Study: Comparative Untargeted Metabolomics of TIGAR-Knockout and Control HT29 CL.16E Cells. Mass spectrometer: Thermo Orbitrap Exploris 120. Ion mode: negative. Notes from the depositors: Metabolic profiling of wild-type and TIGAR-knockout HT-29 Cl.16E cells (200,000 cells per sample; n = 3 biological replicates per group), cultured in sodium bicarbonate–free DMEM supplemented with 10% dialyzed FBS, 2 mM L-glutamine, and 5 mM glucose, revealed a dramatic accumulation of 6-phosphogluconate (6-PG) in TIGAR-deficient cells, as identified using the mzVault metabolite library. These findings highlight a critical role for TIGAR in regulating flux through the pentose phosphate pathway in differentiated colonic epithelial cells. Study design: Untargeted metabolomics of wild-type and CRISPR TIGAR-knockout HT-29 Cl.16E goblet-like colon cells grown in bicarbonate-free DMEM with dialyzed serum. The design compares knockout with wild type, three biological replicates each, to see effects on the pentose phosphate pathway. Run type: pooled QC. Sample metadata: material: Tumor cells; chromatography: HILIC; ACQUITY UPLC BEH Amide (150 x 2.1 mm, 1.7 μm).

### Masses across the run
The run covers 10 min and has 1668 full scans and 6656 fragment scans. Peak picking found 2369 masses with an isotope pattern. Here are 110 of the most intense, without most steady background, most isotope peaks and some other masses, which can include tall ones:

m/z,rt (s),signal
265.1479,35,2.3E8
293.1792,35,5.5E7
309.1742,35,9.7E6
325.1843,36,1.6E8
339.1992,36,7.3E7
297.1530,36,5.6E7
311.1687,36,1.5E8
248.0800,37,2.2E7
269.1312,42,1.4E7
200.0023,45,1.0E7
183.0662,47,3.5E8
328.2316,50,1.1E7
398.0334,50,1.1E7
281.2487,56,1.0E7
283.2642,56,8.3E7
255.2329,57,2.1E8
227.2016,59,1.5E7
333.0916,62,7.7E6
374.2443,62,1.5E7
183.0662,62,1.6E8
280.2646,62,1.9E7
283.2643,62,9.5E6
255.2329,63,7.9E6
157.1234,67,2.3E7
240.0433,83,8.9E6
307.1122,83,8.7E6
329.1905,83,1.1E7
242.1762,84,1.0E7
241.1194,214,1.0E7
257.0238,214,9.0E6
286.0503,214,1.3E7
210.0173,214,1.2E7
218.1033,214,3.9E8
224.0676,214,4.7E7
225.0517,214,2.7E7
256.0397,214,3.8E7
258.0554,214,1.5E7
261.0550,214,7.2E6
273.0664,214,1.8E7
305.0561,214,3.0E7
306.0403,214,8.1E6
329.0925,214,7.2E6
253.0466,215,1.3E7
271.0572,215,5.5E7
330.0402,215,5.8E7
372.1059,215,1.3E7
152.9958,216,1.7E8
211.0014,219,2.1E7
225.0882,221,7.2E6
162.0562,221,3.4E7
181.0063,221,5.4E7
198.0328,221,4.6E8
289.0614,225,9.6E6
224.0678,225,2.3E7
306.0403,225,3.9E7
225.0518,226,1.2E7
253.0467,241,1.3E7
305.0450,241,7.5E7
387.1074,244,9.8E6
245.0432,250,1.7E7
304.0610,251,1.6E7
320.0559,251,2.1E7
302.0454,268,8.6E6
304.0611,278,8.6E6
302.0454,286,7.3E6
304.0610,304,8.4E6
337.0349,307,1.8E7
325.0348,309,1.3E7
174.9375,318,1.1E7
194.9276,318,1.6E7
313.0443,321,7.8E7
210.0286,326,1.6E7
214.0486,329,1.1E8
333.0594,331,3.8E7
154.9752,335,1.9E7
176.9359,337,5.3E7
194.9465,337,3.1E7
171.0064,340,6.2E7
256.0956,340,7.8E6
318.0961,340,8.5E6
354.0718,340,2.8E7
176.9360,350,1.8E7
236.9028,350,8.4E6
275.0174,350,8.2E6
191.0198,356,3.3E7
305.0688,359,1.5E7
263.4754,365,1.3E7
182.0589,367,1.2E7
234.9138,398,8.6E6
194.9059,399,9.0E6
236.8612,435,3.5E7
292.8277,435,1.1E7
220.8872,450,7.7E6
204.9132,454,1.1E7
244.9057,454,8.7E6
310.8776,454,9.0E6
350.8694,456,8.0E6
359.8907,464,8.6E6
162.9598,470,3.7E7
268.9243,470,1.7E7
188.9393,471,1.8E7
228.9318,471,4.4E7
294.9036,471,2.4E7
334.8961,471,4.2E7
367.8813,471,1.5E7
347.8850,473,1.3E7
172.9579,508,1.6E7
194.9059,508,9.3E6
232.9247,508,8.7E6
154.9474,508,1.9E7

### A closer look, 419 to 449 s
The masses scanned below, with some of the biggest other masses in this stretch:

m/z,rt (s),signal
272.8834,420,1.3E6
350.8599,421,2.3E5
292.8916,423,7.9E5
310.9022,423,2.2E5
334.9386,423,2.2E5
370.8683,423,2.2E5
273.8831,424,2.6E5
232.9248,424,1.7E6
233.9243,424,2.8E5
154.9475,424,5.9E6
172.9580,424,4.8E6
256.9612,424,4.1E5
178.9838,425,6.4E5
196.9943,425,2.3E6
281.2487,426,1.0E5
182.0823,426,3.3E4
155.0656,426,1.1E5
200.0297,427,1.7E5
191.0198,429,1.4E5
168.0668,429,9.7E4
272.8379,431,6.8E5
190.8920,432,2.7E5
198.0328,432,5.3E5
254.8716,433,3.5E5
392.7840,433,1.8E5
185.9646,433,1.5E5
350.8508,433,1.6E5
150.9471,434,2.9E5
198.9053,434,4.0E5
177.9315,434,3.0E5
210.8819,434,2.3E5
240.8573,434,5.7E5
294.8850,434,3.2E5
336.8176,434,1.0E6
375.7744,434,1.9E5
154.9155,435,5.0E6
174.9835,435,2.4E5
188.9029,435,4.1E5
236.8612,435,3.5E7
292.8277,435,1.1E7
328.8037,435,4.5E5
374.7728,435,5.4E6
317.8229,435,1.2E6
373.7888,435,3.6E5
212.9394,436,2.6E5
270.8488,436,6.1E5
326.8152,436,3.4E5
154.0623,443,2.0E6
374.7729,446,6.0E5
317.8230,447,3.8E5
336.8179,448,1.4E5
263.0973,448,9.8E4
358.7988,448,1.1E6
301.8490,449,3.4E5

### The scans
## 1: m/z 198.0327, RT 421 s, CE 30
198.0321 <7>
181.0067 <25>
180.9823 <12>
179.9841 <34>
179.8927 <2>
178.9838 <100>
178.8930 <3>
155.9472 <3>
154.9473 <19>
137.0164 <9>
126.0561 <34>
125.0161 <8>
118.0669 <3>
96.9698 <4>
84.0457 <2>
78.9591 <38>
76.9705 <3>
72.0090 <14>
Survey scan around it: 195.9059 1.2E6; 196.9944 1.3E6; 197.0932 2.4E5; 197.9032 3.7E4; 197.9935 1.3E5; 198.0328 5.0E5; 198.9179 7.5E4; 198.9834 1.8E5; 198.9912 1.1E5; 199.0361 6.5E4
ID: Ion formula C9H9ClNO2-; adduct and structure open. Some main peaks are unassigned, so the spectrum may be mixed.

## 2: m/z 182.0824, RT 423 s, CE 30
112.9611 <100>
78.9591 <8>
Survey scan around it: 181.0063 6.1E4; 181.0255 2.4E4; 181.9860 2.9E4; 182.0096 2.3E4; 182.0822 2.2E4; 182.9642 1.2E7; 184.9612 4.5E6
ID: Best ion formula, uncertain: C9H12NO3-. Another ion of the same compound would help confirm this. Some main peaks are unassigned, so the spectrum may be mixed. The spectrum may be mixed.

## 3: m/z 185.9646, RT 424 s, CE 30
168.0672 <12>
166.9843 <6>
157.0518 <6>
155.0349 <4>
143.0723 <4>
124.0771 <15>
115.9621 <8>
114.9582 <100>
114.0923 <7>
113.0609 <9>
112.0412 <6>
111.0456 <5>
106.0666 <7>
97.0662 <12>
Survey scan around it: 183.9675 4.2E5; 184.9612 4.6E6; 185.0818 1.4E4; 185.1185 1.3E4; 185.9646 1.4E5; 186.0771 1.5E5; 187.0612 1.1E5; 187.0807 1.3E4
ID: Unknown. The spectrum may be mixed.

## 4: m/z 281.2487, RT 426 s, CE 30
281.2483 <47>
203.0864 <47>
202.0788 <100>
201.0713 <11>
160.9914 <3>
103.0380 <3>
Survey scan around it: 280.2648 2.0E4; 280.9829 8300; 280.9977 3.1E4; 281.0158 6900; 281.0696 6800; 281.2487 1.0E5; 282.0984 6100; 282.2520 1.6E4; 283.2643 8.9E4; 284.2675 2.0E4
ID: Ion formula C18H33O2-; adduct and structure open. Some main peaks are unassigned, so the spectrum may be mixed.

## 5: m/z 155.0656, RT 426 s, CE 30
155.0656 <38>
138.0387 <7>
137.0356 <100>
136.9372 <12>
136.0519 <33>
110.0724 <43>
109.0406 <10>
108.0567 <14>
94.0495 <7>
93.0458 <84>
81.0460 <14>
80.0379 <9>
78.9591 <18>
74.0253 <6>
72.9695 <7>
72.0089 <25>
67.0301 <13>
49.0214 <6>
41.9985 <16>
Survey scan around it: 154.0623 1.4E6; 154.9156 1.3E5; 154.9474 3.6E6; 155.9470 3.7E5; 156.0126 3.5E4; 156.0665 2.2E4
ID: Likely histidine, NC(Cc1c[nH]cn1)C(=O)O (C6H9N3O2, [M-H]-). Class: Carboxylic acids and derivatives. What was isolated is the M+1 isotope of that ion. The spectrum may be mixed.

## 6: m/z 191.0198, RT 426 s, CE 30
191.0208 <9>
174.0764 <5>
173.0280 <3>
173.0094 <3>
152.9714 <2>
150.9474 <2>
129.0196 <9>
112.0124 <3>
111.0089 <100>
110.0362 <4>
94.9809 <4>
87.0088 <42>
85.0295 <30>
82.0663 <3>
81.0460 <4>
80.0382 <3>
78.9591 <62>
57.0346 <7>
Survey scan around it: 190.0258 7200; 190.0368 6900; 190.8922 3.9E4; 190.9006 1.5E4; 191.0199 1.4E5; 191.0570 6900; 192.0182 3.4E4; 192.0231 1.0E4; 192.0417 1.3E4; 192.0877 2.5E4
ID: Likely Citric acid, O=C(O)CC(O)(CC(=O)O)C(=O)O (C6H8O7, [M-H]-). Class: Carboxylic acids and derivatives.
Chance of each structure for C6H8O7 [M-H]-:
Citric acid, O=C(O)CC(O)(CC(=O)O)C(=O)O: 0.75
not listed: 0.25
Fragment ions:
57.0346 C3H5O- (C3H2O6 lost)
85.0295 C4H5O2- (C2H2O5 lost)
87.0088 C3H3O3- (C3H4O4 lost)
111.0089 C5H3O3- (CH4O4 lost)
129.0196 C5H5O4- (CH2O3 lost)
191.0208 C6H7O7- precursor

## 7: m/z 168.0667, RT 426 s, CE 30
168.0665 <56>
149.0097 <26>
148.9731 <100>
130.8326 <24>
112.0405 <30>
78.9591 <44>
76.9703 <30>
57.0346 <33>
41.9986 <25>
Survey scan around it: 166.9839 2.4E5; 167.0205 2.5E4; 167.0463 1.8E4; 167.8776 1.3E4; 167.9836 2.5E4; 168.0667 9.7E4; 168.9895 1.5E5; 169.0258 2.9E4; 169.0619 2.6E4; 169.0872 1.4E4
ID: Best ion formula, uncertain: C8H10NO3-.

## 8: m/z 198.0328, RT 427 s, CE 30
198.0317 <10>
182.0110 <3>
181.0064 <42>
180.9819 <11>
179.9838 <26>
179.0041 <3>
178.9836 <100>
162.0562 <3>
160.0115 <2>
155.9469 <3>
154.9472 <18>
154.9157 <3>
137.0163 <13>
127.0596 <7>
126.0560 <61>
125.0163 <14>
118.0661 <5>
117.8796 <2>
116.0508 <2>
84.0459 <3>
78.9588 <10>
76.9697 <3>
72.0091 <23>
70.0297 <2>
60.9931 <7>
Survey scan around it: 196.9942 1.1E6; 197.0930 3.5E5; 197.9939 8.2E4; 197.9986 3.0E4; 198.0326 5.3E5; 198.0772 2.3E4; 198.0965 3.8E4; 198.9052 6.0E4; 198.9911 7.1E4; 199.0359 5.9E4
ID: Ion formula C9H9ClNO2-; adduct and structure open.

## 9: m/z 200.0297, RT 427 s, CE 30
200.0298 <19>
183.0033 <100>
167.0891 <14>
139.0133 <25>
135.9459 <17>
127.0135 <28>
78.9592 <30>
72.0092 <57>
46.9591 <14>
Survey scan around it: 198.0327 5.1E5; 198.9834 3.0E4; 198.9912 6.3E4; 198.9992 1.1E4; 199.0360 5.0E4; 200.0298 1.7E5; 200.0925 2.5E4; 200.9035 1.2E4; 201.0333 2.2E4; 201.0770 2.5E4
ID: Ion formula C9H9ClNO2-; adduct and structure open. What was isolated is the M+2 isotope of that ion.

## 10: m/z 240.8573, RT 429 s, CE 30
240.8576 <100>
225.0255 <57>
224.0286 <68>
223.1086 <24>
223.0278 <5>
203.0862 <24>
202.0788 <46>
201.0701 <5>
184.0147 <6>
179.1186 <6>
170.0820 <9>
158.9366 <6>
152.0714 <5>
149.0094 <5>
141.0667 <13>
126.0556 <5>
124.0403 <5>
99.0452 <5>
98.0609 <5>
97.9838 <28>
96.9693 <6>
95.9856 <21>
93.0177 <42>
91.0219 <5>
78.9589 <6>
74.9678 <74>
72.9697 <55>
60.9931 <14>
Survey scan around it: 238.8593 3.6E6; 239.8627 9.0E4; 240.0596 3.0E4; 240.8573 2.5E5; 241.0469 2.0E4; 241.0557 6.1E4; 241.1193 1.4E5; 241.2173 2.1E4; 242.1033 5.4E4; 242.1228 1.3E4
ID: No confident match or formula. The spectrum may be mixed.

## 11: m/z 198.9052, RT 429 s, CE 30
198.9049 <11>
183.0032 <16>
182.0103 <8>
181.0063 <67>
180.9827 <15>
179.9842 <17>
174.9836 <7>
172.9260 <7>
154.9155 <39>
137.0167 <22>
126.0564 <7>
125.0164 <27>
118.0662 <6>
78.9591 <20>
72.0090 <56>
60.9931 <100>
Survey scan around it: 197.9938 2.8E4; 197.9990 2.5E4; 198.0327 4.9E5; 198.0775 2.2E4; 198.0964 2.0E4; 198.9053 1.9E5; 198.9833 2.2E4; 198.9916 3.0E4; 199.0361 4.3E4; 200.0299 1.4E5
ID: Neutral losses: CO2 to 154.9155.

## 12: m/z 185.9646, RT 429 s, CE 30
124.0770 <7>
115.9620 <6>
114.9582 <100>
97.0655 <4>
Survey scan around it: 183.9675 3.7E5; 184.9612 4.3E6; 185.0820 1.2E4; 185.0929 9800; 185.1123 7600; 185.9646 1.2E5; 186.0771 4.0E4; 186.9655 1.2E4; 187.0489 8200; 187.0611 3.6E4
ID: Reads as inorganic or metal-containing ion.

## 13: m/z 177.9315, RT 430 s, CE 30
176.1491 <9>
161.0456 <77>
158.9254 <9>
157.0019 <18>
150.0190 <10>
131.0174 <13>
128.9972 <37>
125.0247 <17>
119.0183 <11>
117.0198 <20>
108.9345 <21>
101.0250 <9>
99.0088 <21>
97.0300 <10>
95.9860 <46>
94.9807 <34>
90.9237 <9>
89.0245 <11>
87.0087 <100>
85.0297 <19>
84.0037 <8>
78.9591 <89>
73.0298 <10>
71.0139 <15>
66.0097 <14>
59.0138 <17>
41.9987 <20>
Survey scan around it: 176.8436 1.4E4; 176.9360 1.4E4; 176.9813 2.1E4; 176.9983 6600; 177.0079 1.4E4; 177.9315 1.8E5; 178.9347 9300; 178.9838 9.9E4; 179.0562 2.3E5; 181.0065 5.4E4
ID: No annotation.

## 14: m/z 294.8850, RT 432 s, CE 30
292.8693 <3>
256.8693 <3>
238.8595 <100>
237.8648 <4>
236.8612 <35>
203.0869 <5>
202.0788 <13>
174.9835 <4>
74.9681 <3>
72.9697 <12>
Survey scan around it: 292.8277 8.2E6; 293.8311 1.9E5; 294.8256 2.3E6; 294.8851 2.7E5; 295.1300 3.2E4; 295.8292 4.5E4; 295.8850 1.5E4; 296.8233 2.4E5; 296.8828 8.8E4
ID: Reads as inorganic or metal-containing ion. The spectrum may be mixed.

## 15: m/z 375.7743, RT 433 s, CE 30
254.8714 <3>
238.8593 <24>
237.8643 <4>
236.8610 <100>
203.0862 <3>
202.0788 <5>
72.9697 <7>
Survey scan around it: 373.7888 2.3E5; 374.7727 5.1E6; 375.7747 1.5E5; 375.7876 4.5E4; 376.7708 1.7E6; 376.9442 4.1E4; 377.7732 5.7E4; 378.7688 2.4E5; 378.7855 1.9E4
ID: Reads as inorganic or metal-containing ion.

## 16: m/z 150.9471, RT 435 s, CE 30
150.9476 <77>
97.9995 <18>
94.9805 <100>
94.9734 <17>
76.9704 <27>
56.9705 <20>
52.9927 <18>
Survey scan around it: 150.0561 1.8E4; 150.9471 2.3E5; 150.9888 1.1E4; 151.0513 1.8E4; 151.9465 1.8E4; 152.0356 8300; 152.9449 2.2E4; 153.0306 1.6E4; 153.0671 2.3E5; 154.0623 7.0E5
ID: Reads as inorganic or metal-containing ion.

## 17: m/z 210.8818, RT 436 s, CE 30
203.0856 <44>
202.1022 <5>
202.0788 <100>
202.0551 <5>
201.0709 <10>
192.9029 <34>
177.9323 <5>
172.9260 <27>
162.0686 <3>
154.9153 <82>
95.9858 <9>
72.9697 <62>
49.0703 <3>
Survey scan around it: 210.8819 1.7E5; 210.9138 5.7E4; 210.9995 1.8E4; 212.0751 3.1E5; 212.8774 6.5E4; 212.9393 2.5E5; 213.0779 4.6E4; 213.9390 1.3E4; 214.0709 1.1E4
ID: Reads as inorganic or metal-containing ion.

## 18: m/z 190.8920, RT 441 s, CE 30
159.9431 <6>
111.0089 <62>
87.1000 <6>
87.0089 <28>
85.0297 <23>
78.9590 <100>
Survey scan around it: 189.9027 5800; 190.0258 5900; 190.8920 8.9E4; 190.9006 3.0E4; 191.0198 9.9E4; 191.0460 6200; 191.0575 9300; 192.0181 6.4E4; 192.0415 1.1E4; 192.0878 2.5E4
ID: Unknown. The spectrum may be mixed.

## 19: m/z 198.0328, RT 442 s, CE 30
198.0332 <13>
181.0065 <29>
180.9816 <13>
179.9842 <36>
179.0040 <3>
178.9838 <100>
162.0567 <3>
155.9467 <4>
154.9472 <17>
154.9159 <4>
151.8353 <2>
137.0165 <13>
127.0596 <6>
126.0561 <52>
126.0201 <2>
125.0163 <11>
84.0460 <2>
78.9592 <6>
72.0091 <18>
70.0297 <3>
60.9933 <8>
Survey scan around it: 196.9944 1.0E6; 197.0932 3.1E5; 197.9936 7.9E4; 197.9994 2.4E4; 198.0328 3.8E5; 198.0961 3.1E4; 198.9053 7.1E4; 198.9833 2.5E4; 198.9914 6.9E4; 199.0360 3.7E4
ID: Best ion formula, uncertain: C9H9ClNO2-. This spectrum alone may not be enough to confirm it.

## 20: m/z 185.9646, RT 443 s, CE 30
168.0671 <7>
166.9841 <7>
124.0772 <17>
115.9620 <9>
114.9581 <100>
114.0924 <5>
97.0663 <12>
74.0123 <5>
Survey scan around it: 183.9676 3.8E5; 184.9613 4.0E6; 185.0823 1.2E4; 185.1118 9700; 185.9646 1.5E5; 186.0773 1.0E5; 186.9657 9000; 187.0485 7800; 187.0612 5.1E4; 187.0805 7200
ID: No annotation.

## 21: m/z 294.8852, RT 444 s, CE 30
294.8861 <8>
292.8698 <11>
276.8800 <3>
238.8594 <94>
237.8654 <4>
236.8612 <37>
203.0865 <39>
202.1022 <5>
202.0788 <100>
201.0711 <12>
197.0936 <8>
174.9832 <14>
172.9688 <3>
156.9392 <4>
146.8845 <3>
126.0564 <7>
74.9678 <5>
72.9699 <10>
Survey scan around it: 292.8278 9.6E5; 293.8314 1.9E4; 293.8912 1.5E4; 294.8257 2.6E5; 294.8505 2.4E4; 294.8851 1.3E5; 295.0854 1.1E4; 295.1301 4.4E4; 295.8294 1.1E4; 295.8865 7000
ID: Reads as inorganic or metal-containing ion. The spectrum may be mixed.

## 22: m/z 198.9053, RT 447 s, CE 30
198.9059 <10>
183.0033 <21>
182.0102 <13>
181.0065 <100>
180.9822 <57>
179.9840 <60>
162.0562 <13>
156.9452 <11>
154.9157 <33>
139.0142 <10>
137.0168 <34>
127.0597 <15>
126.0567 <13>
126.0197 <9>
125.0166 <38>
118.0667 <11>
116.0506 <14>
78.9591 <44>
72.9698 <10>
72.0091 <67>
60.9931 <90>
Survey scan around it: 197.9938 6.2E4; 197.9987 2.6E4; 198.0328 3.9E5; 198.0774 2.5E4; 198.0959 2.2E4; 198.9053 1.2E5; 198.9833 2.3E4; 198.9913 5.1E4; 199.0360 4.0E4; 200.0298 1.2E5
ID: Neutral losses: CO2 to 154.9157. The spectrum may be mixed.

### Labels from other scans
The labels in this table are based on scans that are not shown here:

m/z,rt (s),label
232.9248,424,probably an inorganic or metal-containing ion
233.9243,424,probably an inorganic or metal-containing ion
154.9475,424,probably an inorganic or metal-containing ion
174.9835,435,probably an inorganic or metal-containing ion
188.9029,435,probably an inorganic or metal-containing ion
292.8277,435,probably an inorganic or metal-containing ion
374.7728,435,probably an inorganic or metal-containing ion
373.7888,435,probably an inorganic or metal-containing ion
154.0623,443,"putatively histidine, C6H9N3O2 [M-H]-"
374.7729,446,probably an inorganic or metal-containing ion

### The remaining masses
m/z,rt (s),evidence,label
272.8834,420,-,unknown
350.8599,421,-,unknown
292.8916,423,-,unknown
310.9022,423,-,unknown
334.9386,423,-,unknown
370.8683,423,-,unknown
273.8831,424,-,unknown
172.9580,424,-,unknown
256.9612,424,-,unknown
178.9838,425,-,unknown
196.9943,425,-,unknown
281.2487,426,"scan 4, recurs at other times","probably C18H33O2- (the spectrum may be mixed) (perhaps background, or a peak's tail)"
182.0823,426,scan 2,tentatively C9H12NO3- (the spectrum may be mixed)
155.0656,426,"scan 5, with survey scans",probably an isotope peak of 154.0623
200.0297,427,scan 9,perhaps an isotope peak of C9H9ClNO2-
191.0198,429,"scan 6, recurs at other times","likely Citric acid, C6H8O7 [M-H]- (perhaps background, or a peak's tail)"
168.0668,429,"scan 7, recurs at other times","tentatively C8H10NO3- (perhaps background, or a peak's tail)"
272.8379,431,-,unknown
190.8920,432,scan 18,unknown
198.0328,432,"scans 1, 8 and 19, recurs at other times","probably C9H9ClNO2- (the spectrum may be mixed) (perhaps background, or a peak's tail)"
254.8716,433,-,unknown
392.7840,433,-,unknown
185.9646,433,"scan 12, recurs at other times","probably an inorganic or metal-containing ion (perhaps background, or a peak's tail)"
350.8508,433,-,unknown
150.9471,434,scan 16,probably an inorganic or metal-containing ion
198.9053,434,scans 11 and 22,unknown
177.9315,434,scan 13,unknown
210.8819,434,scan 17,probably an inorganic or metal-containing ion
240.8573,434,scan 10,unknown
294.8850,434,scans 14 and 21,probably an inorganic or metal-containing ion
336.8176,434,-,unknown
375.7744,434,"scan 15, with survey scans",probably an isotope peak of 374.7728
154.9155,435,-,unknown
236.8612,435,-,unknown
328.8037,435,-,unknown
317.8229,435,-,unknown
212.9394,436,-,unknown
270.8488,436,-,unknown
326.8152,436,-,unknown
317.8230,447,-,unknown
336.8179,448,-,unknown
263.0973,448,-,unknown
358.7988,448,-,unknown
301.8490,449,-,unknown